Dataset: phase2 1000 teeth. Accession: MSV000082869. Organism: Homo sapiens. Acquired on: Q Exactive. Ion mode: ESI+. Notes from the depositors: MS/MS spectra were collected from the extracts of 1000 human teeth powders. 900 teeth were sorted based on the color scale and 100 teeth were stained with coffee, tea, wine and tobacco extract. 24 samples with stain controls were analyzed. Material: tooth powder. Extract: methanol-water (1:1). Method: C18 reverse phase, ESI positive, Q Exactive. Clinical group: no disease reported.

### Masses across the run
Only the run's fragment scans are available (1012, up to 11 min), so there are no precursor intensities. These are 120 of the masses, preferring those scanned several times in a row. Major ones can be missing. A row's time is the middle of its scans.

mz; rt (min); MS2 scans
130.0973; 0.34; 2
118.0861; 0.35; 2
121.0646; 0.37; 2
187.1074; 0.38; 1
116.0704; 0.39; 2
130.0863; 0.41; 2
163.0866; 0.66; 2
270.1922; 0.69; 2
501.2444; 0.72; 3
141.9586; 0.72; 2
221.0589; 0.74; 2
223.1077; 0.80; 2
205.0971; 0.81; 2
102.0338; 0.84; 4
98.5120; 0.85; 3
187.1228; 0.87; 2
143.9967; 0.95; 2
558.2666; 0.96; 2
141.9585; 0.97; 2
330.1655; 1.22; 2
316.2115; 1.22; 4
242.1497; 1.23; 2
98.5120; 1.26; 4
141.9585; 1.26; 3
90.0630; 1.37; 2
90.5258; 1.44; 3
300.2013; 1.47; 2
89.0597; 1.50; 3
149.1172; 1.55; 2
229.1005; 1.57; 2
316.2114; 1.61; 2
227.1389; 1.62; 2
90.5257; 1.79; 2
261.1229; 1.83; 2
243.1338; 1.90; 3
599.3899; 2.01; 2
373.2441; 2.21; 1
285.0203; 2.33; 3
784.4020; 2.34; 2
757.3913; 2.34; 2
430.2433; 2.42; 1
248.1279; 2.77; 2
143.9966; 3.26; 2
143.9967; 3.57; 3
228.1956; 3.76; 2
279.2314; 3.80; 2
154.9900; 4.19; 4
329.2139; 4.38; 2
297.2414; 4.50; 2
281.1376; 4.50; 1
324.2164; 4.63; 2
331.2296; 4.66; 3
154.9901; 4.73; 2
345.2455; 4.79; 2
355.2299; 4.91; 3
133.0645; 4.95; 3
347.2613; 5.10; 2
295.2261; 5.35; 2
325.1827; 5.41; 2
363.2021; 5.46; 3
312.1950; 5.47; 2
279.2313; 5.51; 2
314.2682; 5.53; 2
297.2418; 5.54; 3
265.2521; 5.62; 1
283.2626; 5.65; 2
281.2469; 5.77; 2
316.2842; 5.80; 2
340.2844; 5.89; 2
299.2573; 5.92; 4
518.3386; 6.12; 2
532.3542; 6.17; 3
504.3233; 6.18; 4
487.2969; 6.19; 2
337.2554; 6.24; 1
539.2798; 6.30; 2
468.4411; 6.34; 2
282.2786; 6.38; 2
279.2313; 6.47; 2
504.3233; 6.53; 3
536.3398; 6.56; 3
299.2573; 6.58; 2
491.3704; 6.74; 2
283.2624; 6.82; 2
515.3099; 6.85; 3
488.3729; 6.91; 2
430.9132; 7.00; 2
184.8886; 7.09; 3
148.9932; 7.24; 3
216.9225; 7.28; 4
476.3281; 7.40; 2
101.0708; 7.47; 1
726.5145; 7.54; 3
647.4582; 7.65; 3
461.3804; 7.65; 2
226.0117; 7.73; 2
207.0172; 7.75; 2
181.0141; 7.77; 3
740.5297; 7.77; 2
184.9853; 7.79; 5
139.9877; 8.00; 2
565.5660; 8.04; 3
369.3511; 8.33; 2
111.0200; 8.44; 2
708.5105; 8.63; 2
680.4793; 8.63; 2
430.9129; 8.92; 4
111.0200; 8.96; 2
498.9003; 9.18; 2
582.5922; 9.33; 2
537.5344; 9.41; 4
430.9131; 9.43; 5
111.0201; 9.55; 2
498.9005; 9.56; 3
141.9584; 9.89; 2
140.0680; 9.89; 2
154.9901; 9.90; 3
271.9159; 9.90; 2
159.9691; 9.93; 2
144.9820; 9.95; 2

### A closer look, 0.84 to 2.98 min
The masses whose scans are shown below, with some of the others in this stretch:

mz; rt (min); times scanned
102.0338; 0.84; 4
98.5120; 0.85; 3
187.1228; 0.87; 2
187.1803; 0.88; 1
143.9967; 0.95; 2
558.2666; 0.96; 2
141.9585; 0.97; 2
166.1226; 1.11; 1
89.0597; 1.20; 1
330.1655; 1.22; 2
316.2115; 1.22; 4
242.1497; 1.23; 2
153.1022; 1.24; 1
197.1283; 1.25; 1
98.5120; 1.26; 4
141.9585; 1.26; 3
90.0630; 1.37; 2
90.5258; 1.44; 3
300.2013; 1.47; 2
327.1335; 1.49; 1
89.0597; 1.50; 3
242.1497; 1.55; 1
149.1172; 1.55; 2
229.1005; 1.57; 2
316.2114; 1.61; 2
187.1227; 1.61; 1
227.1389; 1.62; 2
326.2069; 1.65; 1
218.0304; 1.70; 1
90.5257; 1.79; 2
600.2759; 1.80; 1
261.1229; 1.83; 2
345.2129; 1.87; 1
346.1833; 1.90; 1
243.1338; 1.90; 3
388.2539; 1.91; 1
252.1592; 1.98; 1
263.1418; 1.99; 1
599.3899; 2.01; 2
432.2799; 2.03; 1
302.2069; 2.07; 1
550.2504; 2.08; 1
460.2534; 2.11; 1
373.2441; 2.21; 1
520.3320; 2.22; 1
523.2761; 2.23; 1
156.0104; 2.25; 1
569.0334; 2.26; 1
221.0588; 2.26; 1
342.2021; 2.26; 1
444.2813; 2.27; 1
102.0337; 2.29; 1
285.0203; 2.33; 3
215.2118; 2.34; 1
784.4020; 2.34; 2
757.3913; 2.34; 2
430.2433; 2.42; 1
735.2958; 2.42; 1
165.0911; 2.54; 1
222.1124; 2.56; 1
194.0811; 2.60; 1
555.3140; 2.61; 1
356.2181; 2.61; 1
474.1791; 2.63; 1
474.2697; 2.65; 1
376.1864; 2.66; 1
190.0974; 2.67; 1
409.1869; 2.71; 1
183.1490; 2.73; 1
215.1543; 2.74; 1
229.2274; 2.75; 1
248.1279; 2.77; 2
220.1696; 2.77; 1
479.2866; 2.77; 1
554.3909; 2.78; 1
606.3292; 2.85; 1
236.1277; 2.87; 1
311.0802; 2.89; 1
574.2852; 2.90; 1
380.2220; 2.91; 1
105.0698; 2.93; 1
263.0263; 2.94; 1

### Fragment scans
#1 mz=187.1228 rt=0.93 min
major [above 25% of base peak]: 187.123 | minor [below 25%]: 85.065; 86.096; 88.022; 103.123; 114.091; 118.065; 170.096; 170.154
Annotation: Best ion formula, uncertain: C12H15N2+.

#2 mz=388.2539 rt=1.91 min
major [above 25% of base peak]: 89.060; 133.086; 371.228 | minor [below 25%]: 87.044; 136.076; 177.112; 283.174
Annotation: Octaethylene glycol, OCCOCCOCCOCCOCCOCCOCCOCCO; C16H34O9, [M+NH4]+. No standard was run. Likely class: Organooxygen compounds.
Possible structures for C16H34O9 [M+NH4]+ (probability): Octaethylene glycol, OCCOCCOCCOCCOCCOCCOCCOCCO: 0.91 | other: 0.09
Peak assignments: 87.044 C4H7O2+ | 89.060 C4H9O2+ | 133.086 C6H13O3+ | 177.112 C8H17O4+ | 283.174 C12H27O7+ (loss of C4H11NO2) | 371.228 C16H35O9+ (loss of NH3)

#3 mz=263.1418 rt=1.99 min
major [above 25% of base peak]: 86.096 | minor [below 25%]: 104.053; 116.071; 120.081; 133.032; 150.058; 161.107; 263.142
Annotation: Ion C11H23N2O3S+, likely [M+H]+ of C11H22N2O3S; structure open. Likely class: Carboxylic acids and derivatives.
Possible structures for C11H22N2O3S [M+H]+ (probability): Leu-met, CSCCC(NC(=O)C(N)CC(C)C)C(=O)O: 0.17 | H-Ile-Met-OH, CCC(C)C(N)C(=O)NC(CCSC)C(=O)O: 0.07 | other: 0.76
Peak assignments: 86.096 C5H12N+ (loss of C6H11NO3S) | 104.053 C4H10NS+ (loss of C7H13NO3) | 116.071 C5H10NO2+ (loss of C6H13NOS) | 120.081 C8H10N+ | 133.032 C5H9O2S+ (loss of C6H14N2O) | 150.058 C5H12NO2S+ (loss of C6H11NO) | 161.107 C10H13N2+ | 263.142 C11H23N2O3S+ precursor

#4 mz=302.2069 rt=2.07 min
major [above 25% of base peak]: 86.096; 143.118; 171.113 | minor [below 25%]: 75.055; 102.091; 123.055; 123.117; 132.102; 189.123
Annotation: Ion C14H28N3O4+, likely [M+H]+ of C14H27N3O4; structure open.
Possible structures for C14H27N3O4 [M+H]+ (probability): Gly-Ile-Ile, CCC(C)C(NC(=O)C(NC(=O)CN)C(C)CC)C(=O)O: 0.17 | Gly-Leu-Ile, CCC(C)C(NC(=O)C(CC(C)C)NC(=O)CN)C(=O)O: 0.05 | Gly-Ile-Leu, CCC(C)C(NC(=O)CN)C(=O)NC(CC(C)C)C(=O)O: 0.04 | other: 0.74
Peak assignments: 75.055 C2H7N2O+ | 86.096 C5H12N+ | 102.091 C5H12NO+ | 123.055 C6H7N2O+ | 123.117 C9H15+ (loss of C5H13N3O4) | 132.102 C6H14NO2+ (loss of C8H14N2O2) | 143.118 C7H15N2O+ (loss of C7H13NO3) | 171.113 C8H15N2O2+ (loss of C6H13NO2) | 189.123 C8H17N2O3+ (loss of C6H11NO)

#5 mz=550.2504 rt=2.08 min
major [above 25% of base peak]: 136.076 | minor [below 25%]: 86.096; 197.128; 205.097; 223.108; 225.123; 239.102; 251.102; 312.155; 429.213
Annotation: Ion C25H36N5O9+, likely [M+H]+ of C25H35N5O9; structure open. Likely class: Polypeptides.
Possible structures for C25H35N5O9 [M+H]+ (probability): CC(C)CC(NC(=O)C1CCC(=O)N1)C(=O)NC(CO)C(=O)NC(Cc1ccc(O)cc1)C(=O)NCC(=O)O (in silico): 0.12 | CCC(C)C(NC(=O)C1CCC(=O)N1)C(=O)NC(CO)C(=O)NC(Cc1ccc(O)cc1)C(=O)NCC(=O)O (in silico): 0.04 | other: 0.84
Peak assignments: 86.096 C5H12N+ | 136.076 C8H10NO+ | 197.128 C10H17N2O2+ | 205.097 C11H13N2O2+ | 223.108 C11H15N2O3+ | 225.123 C11H17N2O3+ | 239.102 C11H15N2O4+ | 251.102 C12H15N2O4+ | 312.155 C14H22N3O5+

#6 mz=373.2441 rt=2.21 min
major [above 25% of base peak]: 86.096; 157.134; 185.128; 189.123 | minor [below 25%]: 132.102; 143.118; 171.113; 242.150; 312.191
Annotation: Ion C17H33N4O5+, likely [M+H]+ of C17H32N4O5; structure open. Likely class: Polypeptides.
Peak assignments: 86.096 C5H12N+ | 132.102 C6H14NO2+ | 143.118 C7H15N2O+ | 157.134 C8H17N2O+ | 171.113 C8H15N2O2+ | 185.128 C9H17N2O2+ (loss of C8H16N2O3) | 189.123 C8H17N2O3+ (loss of C9H16N2O2) | 242.150 C11H20N3O3+ (loss of C6H13NO2) | 312.191 C15H26N3O4+ (loss of C2H7NO)

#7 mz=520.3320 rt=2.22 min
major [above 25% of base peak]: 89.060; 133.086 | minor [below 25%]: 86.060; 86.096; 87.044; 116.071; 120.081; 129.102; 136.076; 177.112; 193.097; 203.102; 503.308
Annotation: The ion is C22H50NO12+. Likely class: Organooxygen compounds.
Peak assignments: 87.044 C4H7O2+ | 89.060 C4H9O2+ | 133.086 C6H13O3+ | 177.112 C8H17O4+ | 503.308 C22H47O12+ (loss of NH3)

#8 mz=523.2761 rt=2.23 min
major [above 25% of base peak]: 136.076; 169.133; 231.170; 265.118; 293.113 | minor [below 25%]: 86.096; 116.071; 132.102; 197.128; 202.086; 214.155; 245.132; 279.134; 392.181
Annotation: Ion C25H39N4O8+, likely [M+H]+ of C25H38N4O8; structure open.
Peak assignments: 86.096 C5H12N+ | 116.071 C5H10NO2+ | 132.102 C6H14NO2+ | 136.076 C8H10NO+ | 169.133 C9H17N2O+ | 197.128 C10H17N2O2+ | 202.086 C12H12NO2+ | 214.155 C10H20N3O2+ | 231.170 C11H23N2O3+ | 245.132 C19H17+ | 265.118 C13H17N2O4+ | 279.134 C14H19N2O4+ | 293.113 C14H17N2O5+ | 392.181 C19H26N3O6+ (loss of C6H13NO2)

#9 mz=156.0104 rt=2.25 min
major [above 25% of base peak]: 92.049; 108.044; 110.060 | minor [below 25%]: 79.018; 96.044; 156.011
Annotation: Sulfanilic acid, Nc1ccc(S(=O)(=O)O)cc1; C6H7NO3S, [M+H-H2O]+. No standard was run. Likely class: Benzene and substituted derivatives.
Possible structures for C6H7NO3S [M+H-H2O]+ (probability): Sulfanilic acid, Nc1ccc(S(=O)(=O)O)cc1: 0.96 | other: 0.04
Peak assignments: 79.018 C5H3O+ (loss of CH3NOS) | 92.049 C6H6N+ (loss of O2S) | 96.044 C5H6NO+ (loss of COS) | 108.044 C6H6NO+ (loss of OS) | 156.011 C6H6NO2S+ precursor

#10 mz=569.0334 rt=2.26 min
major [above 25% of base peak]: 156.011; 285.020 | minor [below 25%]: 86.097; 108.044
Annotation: The ion is C20H19Cl2N8O4S2+. Likely class: Benzene and substituted derivatives.
Peak assignments: 86.097 C5H12N+ | 108.044 C6H6NO+

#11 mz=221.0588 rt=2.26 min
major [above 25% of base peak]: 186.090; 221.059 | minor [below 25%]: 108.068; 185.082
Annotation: Ion C10H10ClN4+, likely [M+H]+ of C10H9ClN4; structure open.
Possible structures for C10H9ClN4 [M+H]+ (probability): 4-N-(6-chloropyridazin-3-yl)benzene-1,4-diamine, Nc1ccc(Nc2ccc(Cl)nn2)cc1: 0.23 | 4-N-(5-chloropyrimidin-2-yl)benzene-1,4-diamine, Nc1ccc(Nc2ncc(Cl)cn2)cc1: 0.04 | Nc1ccc(Nc2nccc(Cl)n2)cc1 (in silico): 0.03 | other: 0.70
Peak assignments: 185.082 C10H9N4+ (loss of HCl) | 186.090 C10H10N4+• | 221.059 C10H10ClN4+ precursor

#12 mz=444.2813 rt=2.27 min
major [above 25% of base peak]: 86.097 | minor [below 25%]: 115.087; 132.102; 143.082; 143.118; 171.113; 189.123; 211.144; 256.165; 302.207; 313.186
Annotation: Ion C20H38N5O6+, likely [M+H]+ of C20H37N5O6; structure open. Likely class: Polypeptides.
Peak assignments: 86.097 C5H12N+ | 115.087 C5H11N2O+ | 132.102 C6H14NO2+ | 143.082 C6H11N2O2+ | 143.118 C7H15N2O+ | 171.113 C8H15N2O2+ | 189.123 C8H17N2O3+ | 211.144 C11H19N2O2+ | 256.165 C12H22N3O3+ (loss of C8H16N2O3) | 302.207 C14H28N3O4+ (loss of C6H10N2O2) | 313.186 C14H25N4O4+ (loss of C6H13NO2)

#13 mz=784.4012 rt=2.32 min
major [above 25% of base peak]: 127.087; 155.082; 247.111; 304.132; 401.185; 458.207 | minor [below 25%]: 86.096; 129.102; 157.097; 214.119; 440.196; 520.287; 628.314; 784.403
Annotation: Low-mass fragments fit 157.097 C7H13N2O2+, 155.082 C7H11N2O2+, 129.102 C6H13N2O+, 127.087 C6H11N2O+, 86.096 C5H12N+. Often a marker: 86.096 (leucine or isoleucine immonium); isomers are possible.

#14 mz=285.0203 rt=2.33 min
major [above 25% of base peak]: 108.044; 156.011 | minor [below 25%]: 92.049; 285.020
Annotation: Neutral formula C10H9ClN4O2S ([M+H]+); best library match Sulfachloropyridazine, SMILES Nc1ccc(S(=O)(=O)Nc2ccc(Cl)nn2)cc1. (Benzenoids > Benzene and substituted derivatives).
Peak assignments: 92.049 C6H6N+ (loss of C4H4ClN3O2S) | 108.044 C6H6NO+ (loss of C4H4ClN3OS) | 156.011 C6H6NO2S+ (loss of C4H4ClN3) | 285.020 C10H10ClN4O2S+ precursor

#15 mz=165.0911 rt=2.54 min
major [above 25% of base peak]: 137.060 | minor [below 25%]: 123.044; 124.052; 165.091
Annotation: The ion is C10H13O2+.
Peak assignments: 123.044 C7H7O2+ (loss of C3H6) | 137.060 C8H9O2+ (loss of C2H4) | 165.091 C10H13O2+ precursor

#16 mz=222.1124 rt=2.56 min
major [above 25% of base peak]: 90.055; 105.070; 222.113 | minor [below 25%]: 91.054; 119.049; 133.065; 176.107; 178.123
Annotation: Ion C12H16NO3+, likely [M+H]+ of C12H15NO3; structure open.
Peak assignments: 90.055 C3H8NO2+ (loss of C9H8O) | 91.054 C7H7+ (loss of C5H9NO3) | 105.070 C8H9+ (loss of C4H7NO3) | 119.049 C8H7O+ (loss of C4H9NO2) | 133.065 C9H9O+ (loss of C3H7NO2) | 176.107 C11H14NO+ (loss of CH2O2) | 178.123 C11H16NO+ (loss of CO2) | 222.113 C12H16NO3+ precursor

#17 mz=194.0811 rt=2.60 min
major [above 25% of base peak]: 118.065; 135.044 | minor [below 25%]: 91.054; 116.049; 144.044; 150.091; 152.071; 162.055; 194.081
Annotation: Ion C10H12NO3+, likely [M+H]+ of C10H11NO3; structure open.
Peak assignments: 91.054 C7H7+ (loss of C3H5NO3) | 116.049 C8H6N+ (loss of C2H6O3) | 118.065 C8H8N+ (loss of C2H4O3) | 135.044 C8H7O2+ (loss of C2H5NO) | 144.044 C9H6NO+ | 150.091 C9H12NO+ (loss of CO2) | 152.071 C8H10NO2+ (loss of C2H2O) | 162.055 C9H8NO2+ (loss of CH4O) | 194.081 C10H12NO3+ precursor

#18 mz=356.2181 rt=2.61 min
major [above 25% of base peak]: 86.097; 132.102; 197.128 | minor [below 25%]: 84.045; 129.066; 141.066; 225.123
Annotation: The ion is C17H30N3O5+.
Peak assignments: 84.045 C4H6NO+ | 86.097 C5H12N+ | 129.066 C5H9N2O2+ | 132.102 C6H14NO2+ | 141.066 C6H9N2O2+ | 197.128 C10H17N2O2+ (loss of C7H13NO3) | 225.123 C11H17N2O3+ (loss of C6H13NO2)

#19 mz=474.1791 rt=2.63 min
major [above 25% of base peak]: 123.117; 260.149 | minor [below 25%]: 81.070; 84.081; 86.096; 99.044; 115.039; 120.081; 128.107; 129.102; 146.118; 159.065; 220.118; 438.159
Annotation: Low-mass fragments fit 146.118 C7H16NO2+, 129.102 C6H13N2O+, 128.107 C7H14NO+, 123.117 C9H15+, 120.081 C8H10N+, 115.039 C5H7O3+, 99.044 C5H7O2+, 86.096 C5H12N+, 84.081 C5H10N+, 81.070 C6H9+.

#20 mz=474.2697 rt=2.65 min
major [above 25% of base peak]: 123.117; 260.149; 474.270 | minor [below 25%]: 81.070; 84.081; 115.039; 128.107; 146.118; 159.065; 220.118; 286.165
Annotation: Ion C23H40NO9+, likely [M+H]+ of C23H39NO9; structure open. Likely class: Carboxylic acids and derivatives.
Possible structures for C23H39NO9 [M+H]+ (probability): COC(=O)CCC(=O)OCCOCCN1C(C)(C)CC(OC(=O)CCC(=O)OC)CC1(C)C (in silico): 0.22 | other: 0.78
Peak assignments: 81.070 C6H9+ | 84.081 C5H10N+ | 115.039 C5H7O3+ | 123.117 C9H15+ | 128.107 C7H14NO+ | 146.118 C7H16NO2+ | 159.065 C7H11O4+ | 220.118 C9H18NO5+ | 260.149 C12H22NO5+ | 286.165 C14H24NO5+ (loss of C9H16O4) | 474.270 C23H40NO9+ precursor

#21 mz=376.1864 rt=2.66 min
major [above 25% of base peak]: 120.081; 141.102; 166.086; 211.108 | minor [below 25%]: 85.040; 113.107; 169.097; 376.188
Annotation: Ion C19H26N3O5+, likely [M+H]+ of C19H25N3O5; structure open. Likely class: Carboxylic acids and derivatives.
Possible structures for C19H25N3O5 [M+H]+ (probability): CC(C)CC1NC(=O)C(CC(=O)NC(Cc2ccccc2)C(=O)O)NC1=O (in silico): 0.22 | other: 0.78
Peak assignments: 85.040 C3H5N2O+ | 113.107 C6H13N2+ | 120.081 C8H10N+ | 141.102 C7H13N2O+ | 166.086 C9H12NO2+ | 169.097 C8H13N2O2+ | 211.108 C10H15N2O3+ (loss of C9H11NO2) | 376.188 C19H26N3O5+ precursor

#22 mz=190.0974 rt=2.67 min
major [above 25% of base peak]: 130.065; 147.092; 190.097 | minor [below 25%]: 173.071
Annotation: Ion C10H12N3O+, likely [M+H]+ of C10H11N3O; structure open.
Peak assignments: 130.065 C9H8N+ (loss of CH4N2O) | 147.092 C9H11N2+ (loss of HNCO) | 173.071 C10H9N2O+ (loss of NH3) | 190.097 C10H12N3O+ precursor

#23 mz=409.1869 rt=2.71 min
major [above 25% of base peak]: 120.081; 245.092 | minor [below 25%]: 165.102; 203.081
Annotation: Ion C22H25N4O4+, likely [M+H]+ of C22H24N4O4; structure open. Likely class: Carboxylic acids and derivatives.
Possible structures for C22H24N4O4 [M+H]+ (probability): NC(=O)C(Cc1ccccc1)NC(=O)CC1NC(=O)C(Cc2ccccc2)NC1=O: 0.50 | other: 0.50
Peak assignments: 120.081 C8H10N+ | 165.102 C9H13N2O+ | 203.081 C11H11N2O2+ | 245.092 C13H13N2O3+ (loss of C9H12N2O)

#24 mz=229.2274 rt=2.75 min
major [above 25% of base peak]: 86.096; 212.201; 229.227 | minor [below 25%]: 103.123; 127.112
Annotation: C13H28N2O, [M+H]+, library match (level 2). SMILES CCCCCCCC(=O)NCCCCCN.
Peak assignments: 86.096 C5H12N+ (loss of C8H17NO) | 103.123 C5H15N2+ (loss of C8H14O) | 127.112 C8H15O+ (loss of C5H14N2) | 212.201 C13H26NO+ (loss of NH3) | 229.227 C13H29N2O+ precursor

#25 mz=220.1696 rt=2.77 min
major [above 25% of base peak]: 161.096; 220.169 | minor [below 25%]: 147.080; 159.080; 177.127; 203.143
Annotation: The ion is C14H22NO+.
Peak assignments: 147.080 C10H11O+ (loss of C4H11N) | 161.096 C11H13O+ (loss of C3H9N) | 177.127 C12H17O+ (loss of C2H5N) | 203.143 C14H19O+ (loss of NH3) | 220.169 C14H22NO+ precursor

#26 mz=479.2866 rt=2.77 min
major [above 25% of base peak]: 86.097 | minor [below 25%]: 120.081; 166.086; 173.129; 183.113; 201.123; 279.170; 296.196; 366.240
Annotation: Ion C24H39N4O6+, likely [M+H]+ of C24H38N4O6; structure open. Likely class: Polypeptides.
Peak assignments: 86.097 C5H12N+ | 120.081 C8H10N+ | 166.086 C9H12NO2+ | 173.129 C8H17N2O2+ | 183.113 C9H15N2O2+ | 201.123 C9H17N2O3+ | 279.170 C15H23N2O3+ | 296.196 C15H26N3O3+ (loss of C9H13NO3)

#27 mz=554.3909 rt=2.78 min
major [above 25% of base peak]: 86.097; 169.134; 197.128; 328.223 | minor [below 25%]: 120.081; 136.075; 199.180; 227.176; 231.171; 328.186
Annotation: Ion C28H52N5O6+, likely [M+H]+ of C28H51N5O6; structure open. Likely class: Polypeptides.
Peak assignments: 86.097 C5H12N+ | 120.081 C8H10N+ | 136.075 C8H10NO+ | 169.134 C9H17N2O+ | 197.128 C10H17N2O2+ | 199.180 C11H23N2O+ | 227.176 C12H23N2O2+ | 231.171 C11H23N2O3+ | 328.186 C15H26N3O5+ | 328.223 C16H30N3O4+

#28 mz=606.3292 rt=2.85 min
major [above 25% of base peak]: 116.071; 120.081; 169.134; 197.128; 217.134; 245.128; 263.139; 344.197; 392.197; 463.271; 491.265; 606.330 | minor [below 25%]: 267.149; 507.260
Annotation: Ion C33H44N5O6+, likely [M+H]+ of C33H43N5O6; structure open. Likely class: Polypeptides.
Possible structures for C33H43N5O6 [M+H]+ (probability): CC(C)C(N)C(=O)N1CCCC1C(=O)NC(Cc1ccccc1)C(=O)NC(Cc1ccccc1)C(=O)N1CCCC1C(=O)O (in silico): 0.22 | other: 0.78
Peak assignments: 116.071 C5H10NO2+ | 120.081 C8H10N+ | 169.134 C9H17N2O+ | 197.128 C10H17N2O2+ | 217.134 C13H17N2O+ | 245.128 C14H17N2O2+ | 263.139 C14H19N2O3+ | 267.149 C17H19N2O+ | 344.197 C19H26N3O3+ | 392.197 C23H26N3O3+ | 463.271 C27H35N4O3+ (loss of C6H9NO3) | 491.265 C28H35N4O4+ (loss of C5H9NO2) | 507.260 C28H35N4O5+ (loss of C5H9NO) | 606.330 C33H44N5O6+ precursor

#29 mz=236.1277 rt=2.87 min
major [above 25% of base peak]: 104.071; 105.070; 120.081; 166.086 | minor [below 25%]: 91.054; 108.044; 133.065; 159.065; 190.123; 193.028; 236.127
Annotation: Ion C13H18NO3+, likely [M+H]+ of C13H17NO3; structure open. Likely class: Carboxylic acids and derivatives.
Peak assignments: 91.054 C7H7+ (loss of C6H11NO3) | 104.071 C4H10NO2+ (loss of C9H8O) | 105.070 C8H9+ (loss of C5H9NO3) | 108.044 C6H6NO+ (loss of C7H12O2) | 120.081 C8H10N+ (loss of C5H8O3) | 133.065 C9H9O+ (loss of C4H9NO2) | 166.086 C9H12NO2+ (loss of C4H6O) | 190.123 C12H16NO+ (loss of CH2O2) | 236.127 C13H18NO3+ precursor

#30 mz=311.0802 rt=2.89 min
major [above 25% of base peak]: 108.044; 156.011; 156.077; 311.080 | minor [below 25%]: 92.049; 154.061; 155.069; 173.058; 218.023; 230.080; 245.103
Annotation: [M+H]+ of Sulfadimethoxine (C12H14N4O4S); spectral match. COc1cc(NS(=O)(=O)c2ccc(N)cc2)nc(OC)n1. (Benzenoids / Benzene and substituted derivatives).
Peak assignments: 92.049 C6H6N+ | 108.044 C6H6NO+ | 154.061 C6H8N3O2+ (loss of C6H7NO2S) | 156.011 C6H6NO2S+ (loss of C6H9N3O2) | 156.077 C6H10N3O2+ (loss of C6H5NO2S) | 218.023 C6H8N3O4S+ (loss of C6H7N) | 245.103 C12H13N4O2+ (loss of H2O2S) | 311.080 C12H15N4O4S+ precursor

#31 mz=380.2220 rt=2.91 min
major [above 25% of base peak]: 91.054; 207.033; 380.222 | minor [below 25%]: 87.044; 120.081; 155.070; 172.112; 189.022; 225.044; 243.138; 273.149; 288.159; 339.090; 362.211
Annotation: The ion is C24H30NO3+.

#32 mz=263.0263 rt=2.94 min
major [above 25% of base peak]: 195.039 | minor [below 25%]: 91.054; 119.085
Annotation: Unknown.

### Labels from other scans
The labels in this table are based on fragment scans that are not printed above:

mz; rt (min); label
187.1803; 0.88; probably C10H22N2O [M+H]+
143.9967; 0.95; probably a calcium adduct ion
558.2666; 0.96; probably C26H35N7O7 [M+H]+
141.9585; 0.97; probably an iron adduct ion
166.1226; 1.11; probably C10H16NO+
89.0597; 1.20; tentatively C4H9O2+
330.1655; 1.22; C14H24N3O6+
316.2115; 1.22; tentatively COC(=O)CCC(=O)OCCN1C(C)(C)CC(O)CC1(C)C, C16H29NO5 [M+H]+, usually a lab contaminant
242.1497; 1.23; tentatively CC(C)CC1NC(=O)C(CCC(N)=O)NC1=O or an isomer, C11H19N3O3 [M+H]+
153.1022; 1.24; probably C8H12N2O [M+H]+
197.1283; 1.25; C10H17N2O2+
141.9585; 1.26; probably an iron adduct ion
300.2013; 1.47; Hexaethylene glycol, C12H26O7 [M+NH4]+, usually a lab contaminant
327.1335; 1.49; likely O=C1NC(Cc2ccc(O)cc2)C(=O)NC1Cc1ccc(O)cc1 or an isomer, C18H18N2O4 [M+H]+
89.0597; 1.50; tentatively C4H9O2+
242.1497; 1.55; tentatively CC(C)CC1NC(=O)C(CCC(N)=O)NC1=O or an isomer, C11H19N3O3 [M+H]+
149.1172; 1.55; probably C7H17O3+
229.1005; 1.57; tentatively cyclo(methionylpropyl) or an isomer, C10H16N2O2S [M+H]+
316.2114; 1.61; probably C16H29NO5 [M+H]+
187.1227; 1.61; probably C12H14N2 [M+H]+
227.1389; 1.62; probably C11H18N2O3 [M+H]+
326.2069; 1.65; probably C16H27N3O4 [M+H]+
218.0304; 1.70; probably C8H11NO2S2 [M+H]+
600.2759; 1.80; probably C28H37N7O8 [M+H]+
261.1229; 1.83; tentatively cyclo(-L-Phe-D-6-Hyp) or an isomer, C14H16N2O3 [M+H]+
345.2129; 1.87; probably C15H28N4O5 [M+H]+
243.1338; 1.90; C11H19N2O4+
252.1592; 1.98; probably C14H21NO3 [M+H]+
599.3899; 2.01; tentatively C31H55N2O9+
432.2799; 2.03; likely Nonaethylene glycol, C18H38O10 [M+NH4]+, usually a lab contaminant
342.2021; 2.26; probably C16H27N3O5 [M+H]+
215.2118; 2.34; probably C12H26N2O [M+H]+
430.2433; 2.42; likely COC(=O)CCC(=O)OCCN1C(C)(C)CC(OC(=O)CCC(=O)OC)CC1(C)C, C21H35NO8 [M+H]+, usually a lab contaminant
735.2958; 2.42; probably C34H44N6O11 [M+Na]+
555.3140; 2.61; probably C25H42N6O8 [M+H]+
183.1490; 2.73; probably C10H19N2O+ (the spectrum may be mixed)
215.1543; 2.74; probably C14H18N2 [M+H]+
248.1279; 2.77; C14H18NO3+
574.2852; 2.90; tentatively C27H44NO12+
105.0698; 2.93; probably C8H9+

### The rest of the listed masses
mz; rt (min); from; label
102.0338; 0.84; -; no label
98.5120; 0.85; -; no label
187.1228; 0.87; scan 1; tentatively C12H15N2+
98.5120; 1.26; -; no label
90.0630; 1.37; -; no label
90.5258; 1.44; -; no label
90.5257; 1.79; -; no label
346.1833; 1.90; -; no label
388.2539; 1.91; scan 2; Octaethylene glycol, C16H34O9 [M+NH4]+, usually a lab contaminant
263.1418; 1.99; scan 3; probably C11H22N2O3S [M+H]+
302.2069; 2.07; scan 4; probably C14H27N3O4 [M+H]+
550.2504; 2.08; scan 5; probably C25H35N5O9 [M+H]+
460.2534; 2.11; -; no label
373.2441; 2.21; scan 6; probably C17H32N4O5 [M+H]+
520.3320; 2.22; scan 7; C22H50NO12+
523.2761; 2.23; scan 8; probably C25H38N4O8 [M+H]+
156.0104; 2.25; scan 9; Sulfanilic acid, C6H7NO3S [M+H-H2O]+, usually a lab contaminant
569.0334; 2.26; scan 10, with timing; probably [2M+H]+ of the molecule that gives 285.0203 (putatively Sulfachloropyridazine), often an added standard
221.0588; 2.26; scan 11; probably C10H9ClN4 [M+H]+
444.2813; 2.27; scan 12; probably C20H37N5O6 [M+H]+
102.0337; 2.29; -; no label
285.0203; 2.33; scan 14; putatively Sulfachloropyridazine, C10H9ClN4O2S [M+H]+, often an added standard
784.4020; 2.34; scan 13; no label
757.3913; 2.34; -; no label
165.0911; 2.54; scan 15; C10H13O2+
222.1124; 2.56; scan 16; probably C12H15NO3 [M+H]+
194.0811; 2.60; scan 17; probably C10H11NO3 [M+H]+
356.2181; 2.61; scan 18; C17H30N3O5+
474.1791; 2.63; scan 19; no label
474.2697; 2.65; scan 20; probably C23H39NO9 [M+H]+
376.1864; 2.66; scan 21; probably C19H25N3O5 [M+H]+
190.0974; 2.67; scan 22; probably C10H11N3O [M+H]+
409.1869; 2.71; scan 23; probably C22H24N4O4 [M+H]+
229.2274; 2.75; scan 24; putatively CCCCCCCC(=O)NCCCCCN, C13H28N2O [M+H]+
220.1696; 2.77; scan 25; C14H22NO+
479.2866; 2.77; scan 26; probably C24H38N4O6 [M+H]+
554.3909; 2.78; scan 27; probably C28H51N5O6 [M+H]+
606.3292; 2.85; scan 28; probably C33H43N5O6 [M+H]+
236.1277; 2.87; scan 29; probably C13H17NO3 [M+H]+
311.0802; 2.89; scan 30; putatively Sulfadimethoxine, C12H14N4O4S [M+H]+, often an added standard
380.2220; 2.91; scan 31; probably C24H30NO3+
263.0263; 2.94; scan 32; no label

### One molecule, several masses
- At 2.33 min, 2 masses probably come from one molecule, putatively Sulfachloropyridazine (C10H9ClN4O2S), often an added standard: 285.0203 [M+H]+ and 569.0334 [2M+H]+.